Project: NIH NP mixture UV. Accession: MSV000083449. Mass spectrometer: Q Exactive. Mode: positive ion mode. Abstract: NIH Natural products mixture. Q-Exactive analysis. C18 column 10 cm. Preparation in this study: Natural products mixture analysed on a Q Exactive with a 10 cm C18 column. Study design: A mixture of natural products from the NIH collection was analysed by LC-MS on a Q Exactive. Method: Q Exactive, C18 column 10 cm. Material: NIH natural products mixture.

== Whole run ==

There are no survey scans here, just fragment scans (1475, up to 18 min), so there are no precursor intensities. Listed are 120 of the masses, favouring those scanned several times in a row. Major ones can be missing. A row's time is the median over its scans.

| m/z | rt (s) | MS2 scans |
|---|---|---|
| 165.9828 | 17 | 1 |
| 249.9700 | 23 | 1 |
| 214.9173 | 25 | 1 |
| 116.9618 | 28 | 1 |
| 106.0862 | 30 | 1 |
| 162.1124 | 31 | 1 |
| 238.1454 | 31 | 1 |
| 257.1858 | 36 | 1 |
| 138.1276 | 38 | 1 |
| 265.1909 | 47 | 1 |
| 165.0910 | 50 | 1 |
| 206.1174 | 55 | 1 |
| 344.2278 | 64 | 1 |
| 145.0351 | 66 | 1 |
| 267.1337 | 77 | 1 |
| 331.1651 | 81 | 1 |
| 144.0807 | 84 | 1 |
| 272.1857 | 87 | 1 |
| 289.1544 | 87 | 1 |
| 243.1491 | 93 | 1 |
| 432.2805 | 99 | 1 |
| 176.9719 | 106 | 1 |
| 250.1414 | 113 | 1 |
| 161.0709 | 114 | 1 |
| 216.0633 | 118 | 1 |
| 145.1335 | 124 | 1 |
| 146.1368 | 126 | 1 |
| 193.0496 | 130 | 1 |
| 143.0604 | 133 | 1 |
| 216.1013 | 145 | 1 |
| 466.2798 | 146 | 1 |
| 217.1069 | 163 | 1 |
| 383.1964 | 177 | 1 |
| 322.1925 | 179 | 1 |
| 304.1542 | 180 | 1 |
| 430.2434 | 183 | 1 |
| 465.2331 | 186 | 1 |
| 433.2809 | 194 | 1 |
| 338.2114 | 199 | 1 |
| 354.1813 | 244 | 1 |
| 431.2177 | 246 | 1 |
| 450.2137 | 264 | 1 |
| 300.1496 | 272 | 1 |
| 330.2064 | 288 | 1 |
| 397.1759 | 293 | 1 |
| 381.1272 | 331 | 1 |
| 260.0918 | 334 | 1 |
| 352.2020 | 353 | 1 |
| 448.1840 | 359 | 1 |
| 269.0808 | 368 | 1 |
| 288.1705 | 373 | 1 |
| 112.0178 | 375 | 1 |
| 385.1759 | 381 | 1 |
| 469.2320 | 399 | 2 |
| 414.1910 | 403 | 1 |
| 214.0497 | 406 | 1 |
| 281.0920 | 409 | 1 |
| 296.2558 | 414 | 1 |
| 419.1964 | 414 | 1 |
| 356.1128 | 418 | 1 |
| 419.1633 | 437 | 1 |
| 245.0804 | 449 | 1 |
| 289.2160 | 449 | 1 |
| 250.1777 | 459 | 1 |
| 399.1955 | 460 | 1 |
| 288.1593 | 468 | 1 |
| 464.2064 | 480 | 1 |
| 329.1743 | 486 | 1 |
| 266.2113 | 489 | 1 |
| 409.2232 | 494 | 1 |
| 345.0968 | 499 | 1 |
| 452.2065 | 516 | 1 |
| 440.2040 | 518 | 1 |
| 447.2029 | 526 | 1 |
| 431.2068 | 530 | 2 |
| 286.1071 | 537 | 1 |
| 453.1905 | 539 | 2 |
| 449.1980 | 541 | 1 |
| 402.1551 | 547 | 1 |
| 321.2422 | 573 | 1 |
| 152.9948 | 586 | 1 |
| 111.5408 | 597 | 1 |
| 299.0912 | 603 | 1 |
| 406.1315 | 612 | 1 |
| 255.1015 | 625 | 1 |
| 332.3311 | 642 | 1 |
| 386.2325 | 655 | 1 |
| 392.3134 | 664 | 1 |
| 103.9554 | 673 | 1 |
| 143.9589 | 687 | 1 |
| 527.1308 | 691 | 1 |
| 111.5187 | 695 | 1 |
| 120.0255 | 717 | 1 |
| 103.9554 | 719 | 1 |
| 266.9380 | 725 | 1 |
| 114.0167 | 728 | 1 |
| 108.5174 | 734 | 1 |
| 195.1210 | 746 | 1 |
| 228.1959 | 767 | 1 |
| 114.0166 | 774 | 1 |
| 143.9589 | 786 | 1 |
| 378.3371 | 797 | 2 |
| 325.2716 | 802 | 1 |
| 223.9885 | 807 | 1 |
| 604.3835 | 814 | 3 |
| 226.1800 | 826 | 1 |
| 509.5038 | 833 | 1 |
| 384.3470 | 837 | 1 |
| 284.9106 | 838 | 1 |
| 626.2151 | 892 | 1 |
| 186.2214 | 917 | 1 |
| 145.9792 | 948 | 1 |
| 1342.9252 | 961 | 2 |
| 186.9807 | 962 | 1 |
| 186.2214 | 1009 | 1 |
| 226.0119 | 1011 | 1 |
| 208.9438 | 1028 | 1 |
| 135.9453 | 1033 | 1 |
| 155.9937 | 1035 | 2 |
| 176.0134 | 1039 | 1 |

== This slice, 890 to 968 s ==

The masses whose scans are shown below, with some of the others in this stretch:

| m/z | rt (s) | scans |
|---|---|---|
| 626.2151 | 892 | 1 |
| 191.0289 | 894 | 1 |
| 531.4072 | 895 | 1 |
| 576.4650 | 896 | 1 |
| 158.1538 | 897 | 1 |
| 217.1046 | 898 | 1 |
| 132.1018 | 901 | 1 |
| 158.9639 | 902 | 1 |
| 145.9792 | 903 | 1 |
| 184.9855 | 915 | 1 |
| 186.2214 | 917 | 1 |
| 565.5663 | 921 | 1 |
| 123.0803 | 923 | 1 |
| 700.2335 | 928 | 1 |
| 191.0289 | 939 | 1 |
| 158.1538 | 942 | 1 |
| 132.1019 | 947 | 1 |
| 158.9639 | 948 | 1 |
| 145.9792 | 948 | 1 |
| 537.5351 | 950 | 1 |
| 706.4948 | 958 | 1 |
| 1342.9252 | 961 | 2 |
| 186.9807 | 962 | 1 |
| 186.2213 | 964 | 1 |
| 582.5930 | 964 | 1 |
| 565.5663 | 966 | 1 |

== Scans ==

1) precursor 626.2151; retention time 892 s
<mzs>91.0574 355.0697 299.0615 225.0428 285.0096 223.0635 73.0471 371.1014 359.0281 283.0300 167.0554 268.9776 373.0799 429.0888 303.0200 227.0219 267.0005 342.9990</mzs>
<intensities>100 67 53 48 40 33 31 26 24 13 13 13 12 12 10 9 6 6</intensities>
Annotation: Reads as siloxane background ion.

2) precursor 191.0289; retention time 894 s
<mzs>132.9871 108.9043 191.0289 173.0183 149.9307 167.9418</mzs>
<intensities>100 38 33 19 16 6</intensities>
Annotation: Reads as inorganic or metal-containing ion.

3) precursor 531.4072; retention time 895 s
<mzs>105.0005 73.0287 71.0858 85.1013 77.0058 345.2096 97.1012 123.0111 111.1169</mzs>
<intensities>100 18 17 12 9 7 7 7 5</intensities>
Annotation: Level 3: C30H58O5S | [M+H]+ | CCCCCCCCCCCCOC(=O)CCSCCC(=O)OCCCCCCC(O)CCCCC or isomer Chain, branch and double-bond positions are not determined. (Organic acids and derivatives / Carboxylic acids and derivatives).
Assigned peaks: 345.2096 C18H33O4S+; 123.0111 C3H7O3S+; 111.1169 C8H15+; 105.0005 C3H5O2S+; 97.1012 C7H13+; 85.1013 C6H13+; 77.0058 C2H5OS+; 73.0287 C3H5O2+; 71.0858 C5H11+

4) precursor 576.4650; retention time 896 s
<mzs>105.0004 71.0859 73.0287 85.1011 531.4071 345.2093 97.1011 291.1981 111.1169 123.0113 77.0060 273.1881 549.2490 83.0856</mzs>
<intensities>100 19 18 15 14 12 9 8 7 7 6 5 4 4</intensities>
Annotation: C32H66NO5S+; most likely C32H62O5S as [M+NH4]+. No structure assigned. Class: Carboxylic acids and derivatives.
Assigned peaks: 531.4071 C30H59O5S+ loss of C2H7N; 273.1881 C15H29O2S+; 123.0113 C3H7O3S+; 111.1169 C8H15+; 105.0004 C3H5O2S+; 97.1011 C7H13+; 85.1011 C6H13+; 83.0856 C6H11+; 77.0060 C2H5OS+; 73.0287 C3H5O2+; 71.0859 C5H11+
Possible structures for C32H62O5S [M+NH4]+ (probability): CCCCCCCCCCCCCCOC(=O)CCS(=O)CCC(=O)OCCCCCCCCCCCC (in silico): 20%; none of these: 80%

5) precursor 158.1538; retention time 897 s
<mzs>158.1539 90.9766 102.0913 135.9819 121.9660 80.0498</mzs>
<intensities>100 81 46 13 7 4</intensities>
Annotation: C9H20NO+; most likely C9H19NO as [M+H]+. No structure assigned.

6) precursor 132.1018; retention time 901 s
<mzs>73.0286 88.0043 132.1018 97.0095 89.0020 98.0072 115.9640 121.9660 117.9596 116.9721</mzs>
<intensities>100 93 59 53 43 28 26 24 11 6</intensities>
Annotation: Ion formula C6H14NO2+; adduct and structure open. Some main peaks are unassigned, so the spectrum may be mixed.

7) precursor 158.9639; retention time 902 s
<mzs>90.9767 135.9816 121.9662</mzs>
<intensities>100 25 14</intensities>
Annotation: Reads as salt cluster ion.

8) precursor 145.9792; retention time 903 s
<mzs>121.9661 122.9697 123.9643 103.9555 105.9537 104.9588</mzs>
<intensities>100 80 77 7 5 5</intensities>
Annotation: Reads as inorganic or metal-containing ion.

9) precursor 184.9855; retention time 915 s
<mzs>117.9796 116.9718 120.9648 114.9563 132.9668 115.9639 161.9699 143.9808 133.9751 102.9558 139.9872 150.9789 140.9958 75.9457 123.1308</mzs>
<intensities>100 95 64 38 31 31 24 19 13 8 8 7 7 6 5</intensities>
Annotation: Reads as inorganic or metal-containing ion.

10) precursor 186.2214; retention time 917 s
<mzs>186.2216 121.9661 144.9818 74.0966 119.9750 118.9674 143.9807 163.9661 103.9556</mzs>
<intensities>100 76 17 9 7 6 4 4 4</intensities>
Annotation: Ion formula probably C12H28N+.

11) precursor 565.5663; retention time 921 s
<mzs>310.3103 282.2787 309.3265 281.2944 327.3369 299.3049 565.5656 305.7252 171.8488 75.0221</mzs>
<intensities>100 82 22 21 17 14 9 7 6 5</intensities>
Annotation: Tentatively N-[2-(hexadecanoylamino)ethyl]octadecanamide, CCCCCCCCCCCCCCCCCC(=O)NCCNC(=O)CCCCCCCCCCCCCCC or a related isomer (C36H72N2O2, [M+H]+).
Assigned peaks: 565.5656 precursor; 327.3369 C20H43N2O+; 310.3103 C20H40NO+; 309.3265 C20H41N2+; 299.3049 C18H39N2O+; 282.2787 C18H36NO+; 281.2944 C18H37N2+
Possible structures for C36H72N2O2 [M+H]+ (probability): N-[2-(hexadecanoylamino)ethyl]octadecanamide, CCCCCCCCCCCCCCCCCC(=O)NCCNC(=O)CCCCCCCCCCCCCCC: 43%; none of these: 57%

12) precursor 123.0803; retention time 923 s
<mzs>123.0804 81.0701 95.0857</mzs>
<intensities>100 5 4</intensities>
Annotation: C8H11O+; most likely C8H10O as [M+H]+. No structure assigned.
Assigned peaks: 123.0804 precursor; 95.0857 C7H11+ loss of CO; 81.0701 C6H9+ loss of C2H2O
Possible structures for C8H10O [M+H]+ (probability): 2-Phenylethanol, OCCc1ccccc1: 14%; 3,4-Xylenol, Cc1ccc(O)cc1C: 4%; 2-Methylbenzyl alcohol, Cc1ccccc1CO: 4%; 2,4-dimethylphenol, Cc1ccc(O)c(C)c1: 3%; none of these: 75%

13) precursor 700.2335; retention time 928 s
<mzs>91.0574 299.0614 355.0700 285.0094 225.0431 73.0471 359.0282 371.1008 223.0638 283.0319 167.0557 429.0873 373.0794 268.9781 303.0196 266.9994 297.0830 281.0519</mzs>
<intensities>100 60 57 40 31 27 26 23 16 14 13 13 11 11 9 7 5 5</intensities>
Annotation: Reads as siloxane background ion.

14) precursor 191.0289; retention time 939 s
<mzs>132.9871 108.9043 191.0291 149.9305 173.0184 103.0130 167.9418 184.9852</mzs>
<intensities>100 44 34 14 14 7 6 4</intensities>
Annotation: Reads as inorganic or metal-containing ion.

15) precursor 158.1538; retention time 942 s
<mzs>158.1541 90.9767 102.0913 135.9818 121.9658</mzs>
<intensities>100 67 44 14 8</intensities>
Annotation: C9H20NO+; most likely C9H19NO as [M+H]+. No structure assigned.

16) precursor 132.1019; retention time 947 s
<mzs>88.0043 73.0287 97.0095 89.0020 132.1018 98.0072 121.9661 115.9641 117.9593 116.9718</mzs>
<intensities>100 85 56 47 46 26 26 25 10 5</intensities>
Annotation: Ion formula C6H14NO2+; adduct and structure open. Some main peaks are unassigned, so the spectrum may be mixed.

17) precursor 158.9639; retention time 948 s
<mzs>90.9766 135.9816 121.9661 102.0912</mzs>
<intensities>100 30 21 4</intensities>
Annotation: Reads as salt cluster ion.

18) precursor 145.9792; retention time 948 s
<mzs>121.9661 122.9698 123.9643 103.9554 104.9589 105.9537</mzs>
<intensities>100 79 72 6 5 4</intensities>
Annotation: Reads as inorganic or metal-containing ion.

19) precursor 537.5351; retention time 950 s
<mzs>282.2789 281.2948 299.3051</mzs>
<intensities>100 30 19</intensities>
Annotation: Tentatively N-[2-(hexadecanoylamino)ethyl]hexadecanamide, CCCCCCCCCCCCCCCC(=O)NCCNC(=O)CCCCCCCCCCCCCCC or a related isomer (C34H68N2O2, [M+H]+). Class: Fatty Acyls.
Assigned peaks: 299.3051 C18H39N2O+; 282.2789 C18H36NO+; 281.2948 C18H37N2+
Possible structures for C34H68N2O2 [M+H]+ (probability): N-[2-(hexadecanoylamino)ethyl]hexadecanamide, CCCCCCCCCCCCCCCC(=O)NCCNC(=O)CCCCCCCCCCCCCCC: 42%; 2-hexyl-N-[2-(2-hexyldecanoylamino)ethyl]decanamide, CCCCCCCCC(CCCCCC)C(=O)NCCNC(=O)C(CCCCCC)CCCCCCCC: 4%; none of these: 54%

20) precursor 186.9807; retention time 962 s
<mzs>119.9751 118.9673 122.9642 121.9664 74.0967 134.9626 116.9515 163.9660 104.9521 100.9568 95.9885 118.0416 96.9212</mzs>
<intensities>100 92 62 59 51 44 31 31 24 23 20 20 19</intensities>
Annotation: Reads as inorganic or metal-containing ion.

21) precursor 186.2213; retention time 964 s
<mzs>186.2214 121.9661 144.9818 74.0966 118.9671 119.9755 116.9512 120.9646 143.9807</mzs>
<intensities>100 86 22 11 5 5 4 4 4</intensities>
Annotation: Ion formula probably C12H28N+.

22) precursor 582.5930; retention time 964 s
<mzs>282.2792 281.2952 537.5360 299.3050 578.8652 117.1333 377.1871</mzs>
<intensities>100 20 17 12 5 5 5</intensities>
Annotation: Tentatively N-[2-(hexadecanoylamino)ethyl]octadecanamide, CCCCCCCCCCCCCCCCCC(=O)NCCNC(=O)CCCCCCCCCCCCCCC or a related isomer (C36H72N2O2, [M+NH4]+).
Assigned peaks: 537.5360 C34H69N2O2+ loss of C2H7N; 299.3050 C18H39N2O+; 282.2792 C18H36NO+; 281.2952 C18H37N2+

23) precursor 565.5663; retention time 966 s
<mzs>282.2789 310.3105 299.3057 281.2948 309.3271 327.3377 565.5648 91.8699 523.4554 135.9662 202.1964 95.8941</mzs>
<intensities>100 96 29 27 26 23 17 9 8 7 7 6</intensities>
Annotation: Comes out with scan 22, and together they fit one molecule, C36H72N2O2, as [M+NH4]+ there and [M+H]+ here. Tentatively N-[2-(hexadecanoylamino)ethyl]octadecanamide, CCCCCCCCCCCCCCCCCC(=O)NCCNC(=O)CCCCCCCCCCCCCCC or a related isomer (C36H72N2O2, [M+H]+).
Assigned peaks: 565.5648 precursor; 327.3377 C20H43N2O+; 310.3105 C20H40NO+; 309.3271 C20H41N2+; 299.3057 C18H39N2O+; 282.2789 C18H36NO+; 281.2948 C18H37N2+
Possible structures for C36H72N2O2 [M+H]+ (probability): N-[2-(hexadecanoylamino)ethyl]octadecanamide, CCCCCCCCCCCCCCCCCC(=O)NCCNC(=O)CCCCCCCCCCCCCCC: 42%; none of these: 58%

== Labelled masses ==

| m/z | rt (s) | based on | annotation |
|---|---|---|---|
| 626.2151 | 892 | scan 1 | probably a siloxane background ion |
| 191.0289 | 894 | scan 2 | probably an inorganic or metal-containing ion |
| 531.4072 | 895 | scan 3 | tentatively CCCCCCCCCCCCOC(=O)CCSCCC(=O)OCCCCCCC(O)CCCCC or an isomer, C30H58O5S [M+H]+, usually a lab contaminant |
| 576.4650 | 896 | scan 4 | probably C32H62O5S [M+NH4]+ |
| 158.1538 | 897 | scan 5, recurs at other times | probably C9H19NO [M+H]+ (perhaps background, or a peak's tail) |
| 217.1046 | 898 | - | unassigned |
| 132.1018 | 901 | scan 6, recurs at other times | probably C6H14NO2+ (the spectrum may be mixed) (perhaps background, or a peak's tail) |
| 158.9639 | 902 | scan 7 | probably a salt cluster ion |
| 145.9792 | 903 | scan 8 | probably an inorganic or metal-containing ion |
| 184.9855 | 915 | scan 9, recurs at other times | probably an inorganic or metal-containing ion (perhaps background, or a peak's tail) |
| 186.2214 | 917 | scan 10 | tentatively C12H28N+ |
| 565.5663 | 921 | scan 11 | tentatively N-[2-(hexadecanoylamino)ethyl]octadecanamide or an isomer, C36H72N2O2 [M+H]+, usually a lab contaminant |
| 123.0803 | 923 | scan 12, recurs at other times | probably C8H10O [M+H]+ (perhaps background, or a peak's tail) |
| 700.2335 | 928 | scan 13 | probably a siloxane background ion |
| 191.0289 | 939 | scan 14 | probably an inorganic or metal-containing ion |
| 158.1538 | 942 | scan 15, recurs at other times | probably C9H19NO [M+H]+ (perhaps background, or a peak's tail) |
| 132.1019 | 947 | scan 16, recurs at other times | probably C6H14NO2+ (the spectrum may be mixed) (perhaps background, or a peak's tail) |
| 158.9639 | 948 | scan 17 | probably a salt cluster ion |
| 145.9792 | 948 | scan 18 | probably an inorganic or metal-containing ion |
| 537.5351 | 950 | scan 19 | tentatively N-[2-(hexadecanoylamino)ethyl]hexadecanamide or an isomer, C34H68N2O2 [M+H]+, usually a lab contaminant |
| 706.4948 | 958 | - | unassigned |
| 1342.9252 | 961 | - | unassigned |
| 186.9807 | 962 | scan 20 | probably an inorganic or metal-containing ion |
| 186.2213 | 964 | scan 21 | tentatively C12H28N+ |
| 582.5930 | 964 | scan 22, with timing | probably [M+NH4]+ of the molecule that gives 565.5663 (tentatively N-[2-(hexadecanoylamino)ethyl]octadecanamide or an isomer), usually a lab contaminant |
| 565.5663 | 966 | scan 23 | tentatively N-[2-(hexadecanoylamino)ethyl]octadecanamide or an isomer, C36H72N2O2 [M+H]+, usually a lab contaminant |

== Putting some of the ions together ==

- At 966 s, 2 masses probably come from one molecule, tentatively N-[2-(hexadecanoylamino)ethyl]octadecanamide or an isomer (C36H72N2O2), usually a lab contaminant: 565.5663 [M+H]+ and 582.5930 [M+NH4]+.